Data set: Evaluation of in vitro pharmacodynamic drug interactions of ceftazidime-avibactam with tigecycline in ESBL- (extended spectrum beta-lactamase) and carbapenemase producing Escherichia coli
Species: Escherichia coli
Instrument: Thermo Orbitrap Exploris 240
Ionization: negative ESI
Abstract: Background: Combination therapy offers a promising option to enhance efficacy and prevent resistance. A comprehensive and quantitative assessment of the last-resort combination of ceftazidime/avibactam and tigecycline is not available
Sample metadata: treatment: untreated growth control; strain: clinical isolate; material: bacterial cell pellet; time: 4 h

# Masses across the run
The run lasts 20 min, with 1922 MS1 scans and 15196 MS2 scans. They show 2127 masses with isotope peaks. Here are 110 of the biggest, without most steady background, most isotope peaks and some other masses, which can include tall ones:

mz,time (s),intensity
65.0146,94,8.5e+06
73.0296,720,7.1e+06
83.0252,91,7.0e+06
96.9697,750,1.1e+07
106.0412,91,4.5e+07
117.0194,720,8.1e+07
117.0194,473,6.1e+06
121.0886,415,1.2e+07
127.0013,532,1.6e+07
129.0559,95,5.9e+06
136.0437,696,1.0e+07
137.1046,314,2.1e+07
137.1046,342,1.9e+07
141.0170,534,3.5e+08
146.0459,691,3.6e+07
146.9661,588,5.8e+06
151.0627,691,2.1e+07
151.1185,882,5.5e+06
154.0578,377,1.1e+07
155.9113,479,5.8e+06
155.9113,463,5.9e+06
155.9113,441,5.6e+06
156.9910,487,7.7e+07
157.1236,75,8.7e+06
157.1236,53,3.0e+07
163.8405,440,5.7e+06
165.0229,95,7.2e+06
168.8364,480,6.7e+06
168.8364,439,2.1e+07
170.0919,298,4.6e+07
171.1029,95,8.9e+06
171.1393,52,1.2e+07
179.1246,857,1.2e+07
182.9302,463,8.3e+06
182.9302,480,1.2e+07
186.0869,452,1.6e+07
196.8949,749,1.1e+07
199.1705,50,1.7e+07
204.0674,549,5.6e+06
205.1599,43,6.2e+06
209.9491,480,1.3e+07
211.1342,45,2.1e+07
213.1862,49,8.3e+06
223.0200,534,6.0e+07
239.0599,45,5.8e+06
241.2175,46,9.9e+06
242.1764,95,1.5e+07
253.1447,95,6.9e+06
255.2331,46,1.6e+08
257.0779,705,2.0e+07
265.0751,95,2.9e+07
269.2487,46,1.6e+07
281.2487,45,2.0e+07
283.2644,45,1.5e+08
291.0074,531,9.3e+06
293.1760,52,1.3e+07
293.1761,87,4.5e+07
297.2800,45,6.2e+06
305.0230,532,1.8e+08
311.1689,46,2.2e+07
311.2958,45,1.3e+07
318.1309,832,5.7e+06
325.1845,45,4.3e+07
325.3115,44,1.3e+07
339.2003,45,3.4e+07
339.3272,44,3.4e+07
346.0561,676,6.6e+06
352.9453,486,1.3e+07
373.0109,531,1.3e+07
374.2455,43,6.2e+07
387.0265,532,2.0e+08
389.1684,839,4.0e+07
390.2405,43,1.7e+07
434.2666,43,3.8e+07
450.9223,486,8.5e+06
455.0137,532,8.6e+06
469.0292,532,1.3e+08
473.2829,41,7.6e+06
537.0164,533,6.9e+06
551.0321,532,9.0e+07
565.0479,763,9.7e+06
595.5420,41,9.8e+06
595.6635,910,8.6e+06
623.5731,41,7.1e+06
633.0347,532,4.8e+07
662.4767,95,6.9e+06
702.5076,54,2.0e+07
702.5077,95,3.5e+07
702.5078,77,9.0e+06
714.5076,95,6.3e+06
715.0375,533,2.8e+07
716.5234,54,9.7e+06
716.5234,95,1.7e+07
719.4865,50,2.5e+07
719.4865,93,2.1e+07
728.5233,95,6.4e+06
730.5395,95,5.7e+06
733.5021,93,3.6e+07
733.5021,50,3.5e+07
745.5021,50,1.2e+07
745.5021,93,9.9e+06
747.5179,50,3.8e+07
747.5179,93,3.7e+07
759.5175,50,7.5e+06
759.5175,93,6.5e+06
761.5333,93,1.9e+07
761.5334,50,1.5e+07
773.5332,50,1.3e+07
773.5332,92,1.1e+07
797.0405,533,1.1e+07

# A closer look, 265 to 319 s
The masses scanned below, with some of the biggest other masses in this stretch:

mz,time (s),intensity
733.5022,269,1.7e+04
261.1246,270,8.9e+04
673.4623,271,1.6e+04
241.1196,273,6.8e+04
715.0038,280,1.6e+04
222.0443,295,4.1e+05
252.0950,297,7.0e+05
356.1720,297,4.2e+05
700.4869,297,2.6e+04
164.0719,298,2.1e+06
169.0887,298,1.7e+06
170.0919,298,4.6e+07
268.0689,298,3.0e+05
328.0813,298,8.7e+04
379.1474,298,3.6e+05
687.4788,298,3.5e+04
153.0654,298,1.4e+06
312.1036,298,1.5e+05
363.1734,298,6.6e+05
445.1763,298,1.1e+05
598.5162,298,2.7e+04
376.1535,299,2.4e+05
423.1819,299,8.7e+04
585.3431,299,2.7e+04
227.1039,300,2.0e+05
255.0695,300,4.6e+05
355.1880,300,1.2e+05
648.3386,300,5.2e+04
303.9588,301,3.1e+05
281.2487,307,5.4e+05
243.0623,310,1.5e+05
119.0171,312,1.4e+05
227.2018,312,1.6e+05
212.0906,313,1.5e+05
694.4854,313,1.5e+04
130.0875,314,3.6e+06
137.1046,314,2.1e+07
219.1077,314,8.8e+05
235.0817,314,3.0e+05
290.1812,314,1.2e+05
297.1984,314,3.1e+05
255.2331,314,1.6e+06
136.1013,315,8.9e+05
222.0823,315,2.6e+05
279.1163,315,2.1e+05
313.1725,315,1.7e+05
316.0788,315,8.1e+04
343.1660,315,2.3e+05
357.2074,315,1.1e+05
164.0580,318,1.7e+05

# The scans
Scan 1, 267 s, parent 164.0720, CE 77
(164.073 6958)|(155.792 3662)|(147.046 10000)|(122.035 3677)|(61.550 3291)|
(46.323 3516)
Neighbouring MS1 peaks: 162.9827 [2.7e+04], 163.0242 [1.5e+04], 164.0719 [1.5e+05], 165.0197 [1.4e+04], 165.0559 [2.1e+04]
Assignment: Composition C9H10NO2-; not identified further. A better scan would help confirm this.

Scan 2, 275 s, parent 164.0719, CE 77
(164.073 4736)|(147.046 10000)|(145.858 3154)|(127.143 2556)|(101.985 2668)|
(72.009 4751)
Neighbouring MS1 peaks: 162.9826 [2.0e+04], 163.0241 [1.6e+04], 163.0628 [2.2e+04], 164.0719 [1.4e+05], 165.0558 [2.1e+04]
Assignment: Tentatively Phenylalanine, NC(Cc1ccccc1)C(=O)O or a related isomer (C9H11NO2, [M-H]-).
Peak formulas, by exact mass:
  72.009 = C2H2NO2- (loss of C7H8)
  147.046 = C9H7O2- (loss of NH3)
  164.073 = C9H10NO2- (precursor)
Structure candidates for C9H11NO2 [M-H]-, most likely first:
  Phenylalanine, NC(Cc1ccccc1)C(=O)O, p=0.48
  none of these, p=0.52

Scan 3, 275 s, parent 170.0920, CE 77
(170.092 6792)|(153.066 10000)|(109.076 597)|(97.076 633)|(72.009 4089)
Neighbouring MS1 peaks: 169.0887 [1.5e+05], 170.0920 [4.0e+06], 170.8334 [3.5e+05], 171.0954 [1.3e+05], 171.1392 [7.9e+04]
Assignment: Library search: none. No confident formula. Mass differences fit NH3 to 153.066.

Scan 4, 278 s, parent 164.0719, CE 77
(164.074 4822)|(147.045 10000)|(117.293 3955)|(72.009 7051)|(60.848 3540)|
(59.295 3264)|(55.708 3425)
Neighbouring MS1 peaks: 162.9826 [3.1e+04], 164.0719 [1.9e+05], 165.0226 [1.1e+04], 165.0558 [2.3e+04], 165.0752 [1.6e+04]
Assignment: [M-H]- of C9H11NO2: Phenylalanine, NC(Cc1ccccc1)C(=O)O.
Peak formulas, by exact mass:
  72.009 = C2H2NO2- (loss of C7H8)
  147.045 = C9H7O2- (loss of NH3)
  164.074 = C9H10NO2- (precursor)
Structure candidates for C9H11NO2 [M-H]-, most likely first:
  Phenylalanine, NC(Cc1ccccc1)C(=O)O, p=0.97
  none of these, p=0.03

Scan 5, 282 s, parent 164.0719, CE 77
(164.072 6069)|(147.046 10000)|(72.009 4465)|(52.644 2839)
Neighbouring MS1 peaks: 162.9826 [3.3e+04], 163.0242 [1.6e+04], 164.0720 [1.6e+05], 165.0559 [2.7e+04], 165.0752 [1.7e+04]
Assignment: [M-H]- of C9H11NO2: Phenylalanine, NC(Cc1ccccc1)C(=O)O.
Peak formulas, by exact mass:
  72.009 = C2H2NO2- (loss of C7H8)
  147.046 = C9H7O2- (loss of NH3)
  164.072 = C9H10NO2- (precursor)
Structure candidates for C9H11NO2 [M-H]-, most likely first:
  Phenylalanine, NC(Cc1ccccc1)C(=O)O, p=0.97
  none of these, p=0.03

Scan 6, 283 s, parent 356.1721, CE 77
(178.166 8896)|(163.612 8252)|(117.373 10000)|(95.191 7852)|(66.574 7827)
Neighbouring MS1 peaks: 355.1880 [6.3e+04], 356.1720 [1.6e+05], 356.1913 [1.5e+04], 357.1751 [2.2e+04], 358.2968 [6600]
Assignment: Ion formula probably C17H26NO7-. A better scan would help confirm this. Much of the strong signal is not assigned to this ion.

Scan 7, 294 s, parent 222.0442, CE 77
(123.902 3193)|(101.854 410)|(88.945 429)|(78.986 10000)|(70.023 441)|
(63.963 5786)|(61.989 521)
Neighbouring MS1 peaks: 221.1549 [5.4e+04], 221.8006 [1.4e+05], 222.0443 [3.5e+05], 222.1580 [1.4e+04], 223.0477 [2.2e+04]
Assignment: Ion formula probably C7H12NO5S-.
Peak formulas, by exact mass:
  78.986 = CH3O2S-
Structure candidates for C7H13NO5S [M-H]-, most likely first:
  N-acetyl-methionine sulfone, CC(=O)NC(CCS(C)(=O)=O)C(=O)O, p=0.14
  CS(=O)(=O)NC1COC2C(O)COC12, p=0.04
  none of these, p=0.82

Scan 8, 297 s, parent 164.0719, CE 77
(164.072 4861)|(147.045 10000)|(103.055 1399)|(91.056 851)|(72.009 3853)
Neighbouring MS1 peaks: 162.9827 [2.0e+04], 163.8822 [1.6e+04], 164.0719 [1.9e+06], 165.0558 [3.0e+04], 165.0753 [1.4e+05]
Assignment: [M-H]- of C9H11NO2: Phenylalanine, NC(Cc1ccccc1)C(=O)O.
Peak formulas, by exact mass:
  72.009 = C2H2NO2- (loss of C7H8)
  91.056 = C7H7- (*Cc1ccccc1)
  103.055 = C8H7- (loss of CH3NO2)
  147.045 = C9H7O2- (loss of NH3)
  164.072 = C9H10NO2- (precursor)
Structure candidates for C9H11NO2 [M-H]-, most likely first:
  Phenylalanine, NC(Cc1ccccc1)C(=O)O, p=0.97
  none of these, p=0.03

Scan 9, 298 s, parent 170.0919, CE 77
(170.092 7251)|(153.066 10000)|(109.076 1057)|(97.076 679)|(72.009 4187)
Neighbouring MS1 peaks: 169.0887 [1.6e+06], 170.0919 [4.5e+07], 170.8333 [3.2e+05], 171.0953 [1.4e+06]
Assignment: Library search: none. No confident formula. Mass differences fit NH3 to 153.066.

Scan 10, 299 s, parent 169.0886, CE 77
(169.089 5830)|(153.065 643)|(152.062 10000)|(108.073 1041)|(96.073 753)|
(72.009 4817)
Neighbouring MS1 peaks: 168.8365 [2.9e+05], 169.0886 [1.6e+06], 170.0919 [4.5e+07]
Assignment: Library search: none. No confident formula. Mass differences fit NH3 to 152.062.

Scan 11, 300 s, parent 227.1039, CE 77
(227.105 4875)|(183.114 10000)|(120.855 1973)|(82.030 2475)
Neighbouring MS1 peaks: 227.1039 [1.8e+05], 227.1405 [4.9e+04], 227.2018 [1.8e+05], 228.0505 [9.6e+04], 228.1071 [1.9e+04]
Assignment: C10H15N2O4-; most likely C10H16N2O4 as [M-H]-. No structure assigned.
Peak formulas, by exact mass:
  82.030 = C4H4NO-
  183.114 = C9H15N2O2- (loss of CO2)
  227.105 = C10H15N2O4- (precursor)

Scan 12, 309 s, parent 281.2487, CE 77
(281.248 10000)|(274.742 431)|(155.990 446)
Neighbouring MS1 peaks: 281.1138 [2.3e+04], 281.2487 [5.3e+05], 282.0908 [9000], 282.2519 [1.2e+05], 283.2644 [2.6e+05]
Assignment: Composition C18H33O2-; not identified further. A better scan would help confirm this.

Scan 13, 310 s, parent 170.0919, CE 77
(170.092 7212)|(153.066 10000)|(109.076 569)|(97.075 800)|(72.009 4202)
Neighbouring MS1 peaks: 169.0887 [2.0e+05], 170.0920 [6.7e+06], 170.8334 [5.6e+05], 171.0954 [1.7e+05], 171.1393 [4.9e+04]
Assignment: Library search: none. No confident formula. Mass differences fit NH3 to 153.066.

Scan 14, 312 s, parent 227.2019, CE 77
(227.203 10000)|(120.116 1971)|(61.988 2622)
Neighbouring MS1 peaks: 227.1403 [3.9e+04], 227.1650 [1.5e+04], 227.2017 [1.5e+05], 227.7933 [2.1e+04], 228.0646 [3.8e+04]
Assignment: Composition C14H27O2-; not identified further. A better scan would help confirm this.

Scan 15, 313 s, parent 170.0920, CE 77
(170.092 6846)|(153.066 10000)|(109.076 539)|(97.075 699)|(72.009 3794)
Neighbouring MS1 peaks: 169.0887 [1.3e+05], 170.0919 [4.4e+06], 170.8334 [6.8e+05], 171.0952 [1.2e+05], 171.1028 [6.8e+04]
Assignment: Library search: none. No confident formula. Mass differences fit NH3 to 153.066.

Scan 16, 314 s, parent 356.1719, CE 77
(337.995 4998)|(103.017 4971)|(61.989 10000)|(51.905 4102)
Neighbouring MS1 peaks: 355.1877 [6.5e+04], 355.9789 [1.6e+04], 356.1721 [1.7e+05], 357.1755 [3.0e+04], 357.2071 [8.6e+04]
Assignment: Ion formula probably C17H26NO7-.

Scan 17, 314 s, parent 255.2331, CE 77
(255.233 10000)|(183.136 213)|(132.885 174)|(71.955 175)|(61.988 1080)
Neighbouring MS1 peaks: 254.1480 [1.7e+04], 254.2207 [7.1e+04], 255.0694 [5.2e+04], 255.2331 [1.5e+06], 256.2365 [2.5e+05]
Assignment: Ion formula probably C16H31O2-.

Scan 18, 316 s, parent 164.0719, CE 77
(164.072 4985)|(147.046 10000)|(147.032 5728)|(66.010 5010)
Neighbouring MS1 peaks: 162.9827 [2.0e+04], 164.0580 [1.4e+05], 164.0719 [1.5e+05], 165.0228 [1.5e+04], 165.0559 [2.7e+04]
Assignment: C9H10NO2-; most likely C9H11NO2 as [M-H]-. No structure assigned. The spectrum may be mixed.

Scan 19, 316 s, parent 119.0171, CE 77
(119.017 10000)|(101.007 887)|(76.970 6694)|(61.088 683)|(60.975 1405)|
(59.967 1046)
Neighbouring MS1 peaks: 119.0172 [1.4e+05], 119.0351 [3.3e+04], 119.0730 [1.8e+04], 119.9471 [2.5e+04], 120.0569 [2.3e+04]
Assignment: Ion formula probably C4H7O2S-.
Peak formulas, by exact mass:
  60.975 = CHOS- (loss of C3H6O)
  76.970 = CHO2S- (loss of C3H6)
  101.007 = C4H5OS- (loss of H2O)
  119.017 = C4H7O2S- (precursor)

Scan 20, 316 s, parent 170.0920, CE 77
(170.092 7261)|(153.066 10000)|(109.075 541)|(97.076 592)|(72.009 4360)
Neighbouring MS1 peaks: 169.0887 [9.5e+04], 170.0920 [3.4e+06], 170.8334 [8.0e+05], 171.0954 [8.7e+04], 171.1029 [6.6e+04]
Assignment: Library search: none. No confident formula. Mass differences fit NH3 to 153.066.

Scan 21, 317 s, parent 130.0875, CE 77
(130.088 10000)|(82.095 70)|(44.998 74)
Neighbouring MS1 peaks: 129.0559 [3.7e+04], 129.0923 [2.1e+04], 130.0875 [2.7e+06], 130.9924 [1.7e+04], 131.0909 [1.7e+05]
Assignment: Composition C6H12NO2-; not identified further. A better scan would help confirm this.
Peak formulas, by exact mass:
  44.998 = CHO2- (loss of C5H11N)
  130.088 = C6H12NO2- (precursor)

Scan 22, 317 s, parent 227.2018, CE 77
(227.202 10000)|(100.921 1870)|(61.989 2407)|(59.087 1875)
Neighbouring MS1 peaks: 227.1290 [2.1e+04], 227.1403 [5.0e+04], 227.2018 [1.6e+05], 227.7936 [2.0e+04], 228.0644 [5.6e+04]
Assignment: Composition C14H27O2-; not identified further.

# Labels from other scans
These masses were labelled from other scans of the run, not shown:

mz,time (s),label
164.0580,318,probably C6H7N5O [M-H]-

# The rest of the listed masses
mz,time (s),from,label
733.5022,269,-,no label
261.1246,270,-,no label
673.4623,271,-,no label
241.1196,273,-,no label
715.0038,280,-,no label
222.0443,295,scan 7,tentatively C7H12NO5S-
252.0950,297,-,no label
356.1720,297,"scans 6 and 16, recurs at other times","tentatively C17H26NO7- (the spectrum may be mixed) (perhaps background, or a peak's tail)"
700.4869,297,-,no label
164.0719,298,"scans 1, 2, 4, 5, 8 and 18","Phenylalanine, C9H11NO2 [M-H]-"
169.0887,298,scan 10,no label
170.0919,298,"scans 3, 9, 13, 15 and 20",no label
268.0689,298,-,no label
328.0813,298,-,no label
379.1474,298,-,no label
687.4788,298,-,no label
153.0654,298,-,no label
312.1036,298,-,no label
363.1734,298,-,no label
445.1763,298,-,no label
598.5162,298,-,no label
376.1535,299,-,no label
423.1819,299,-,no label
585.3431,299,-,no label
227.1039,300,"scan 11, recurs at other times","probably C10H16N2O4 [M-H]- (perhaps background, or a peak's tail)"
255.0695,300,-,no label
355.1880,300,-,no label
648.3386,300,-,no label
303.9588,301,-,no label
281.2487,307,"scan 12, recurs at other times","probably C18H33O2- (perhaps background, or a peak's tail)"
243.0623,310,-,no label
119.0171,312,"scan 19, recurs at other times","tentatively C4H7O2S- (perhaps background, or a peak's tail)"
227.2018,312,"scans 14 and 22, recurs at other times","probably C14H27O2- (perhaps background, or a peak's tail)"
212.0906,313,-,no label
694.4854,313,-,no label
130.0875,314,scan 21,probably C6H12NO2-
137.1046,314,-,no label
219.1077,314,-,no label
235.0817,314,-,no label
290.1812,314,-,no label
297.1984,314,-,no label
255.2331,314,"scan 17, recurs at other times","tentatively C16H31O2- (perhaps background, or a peak's tail)"
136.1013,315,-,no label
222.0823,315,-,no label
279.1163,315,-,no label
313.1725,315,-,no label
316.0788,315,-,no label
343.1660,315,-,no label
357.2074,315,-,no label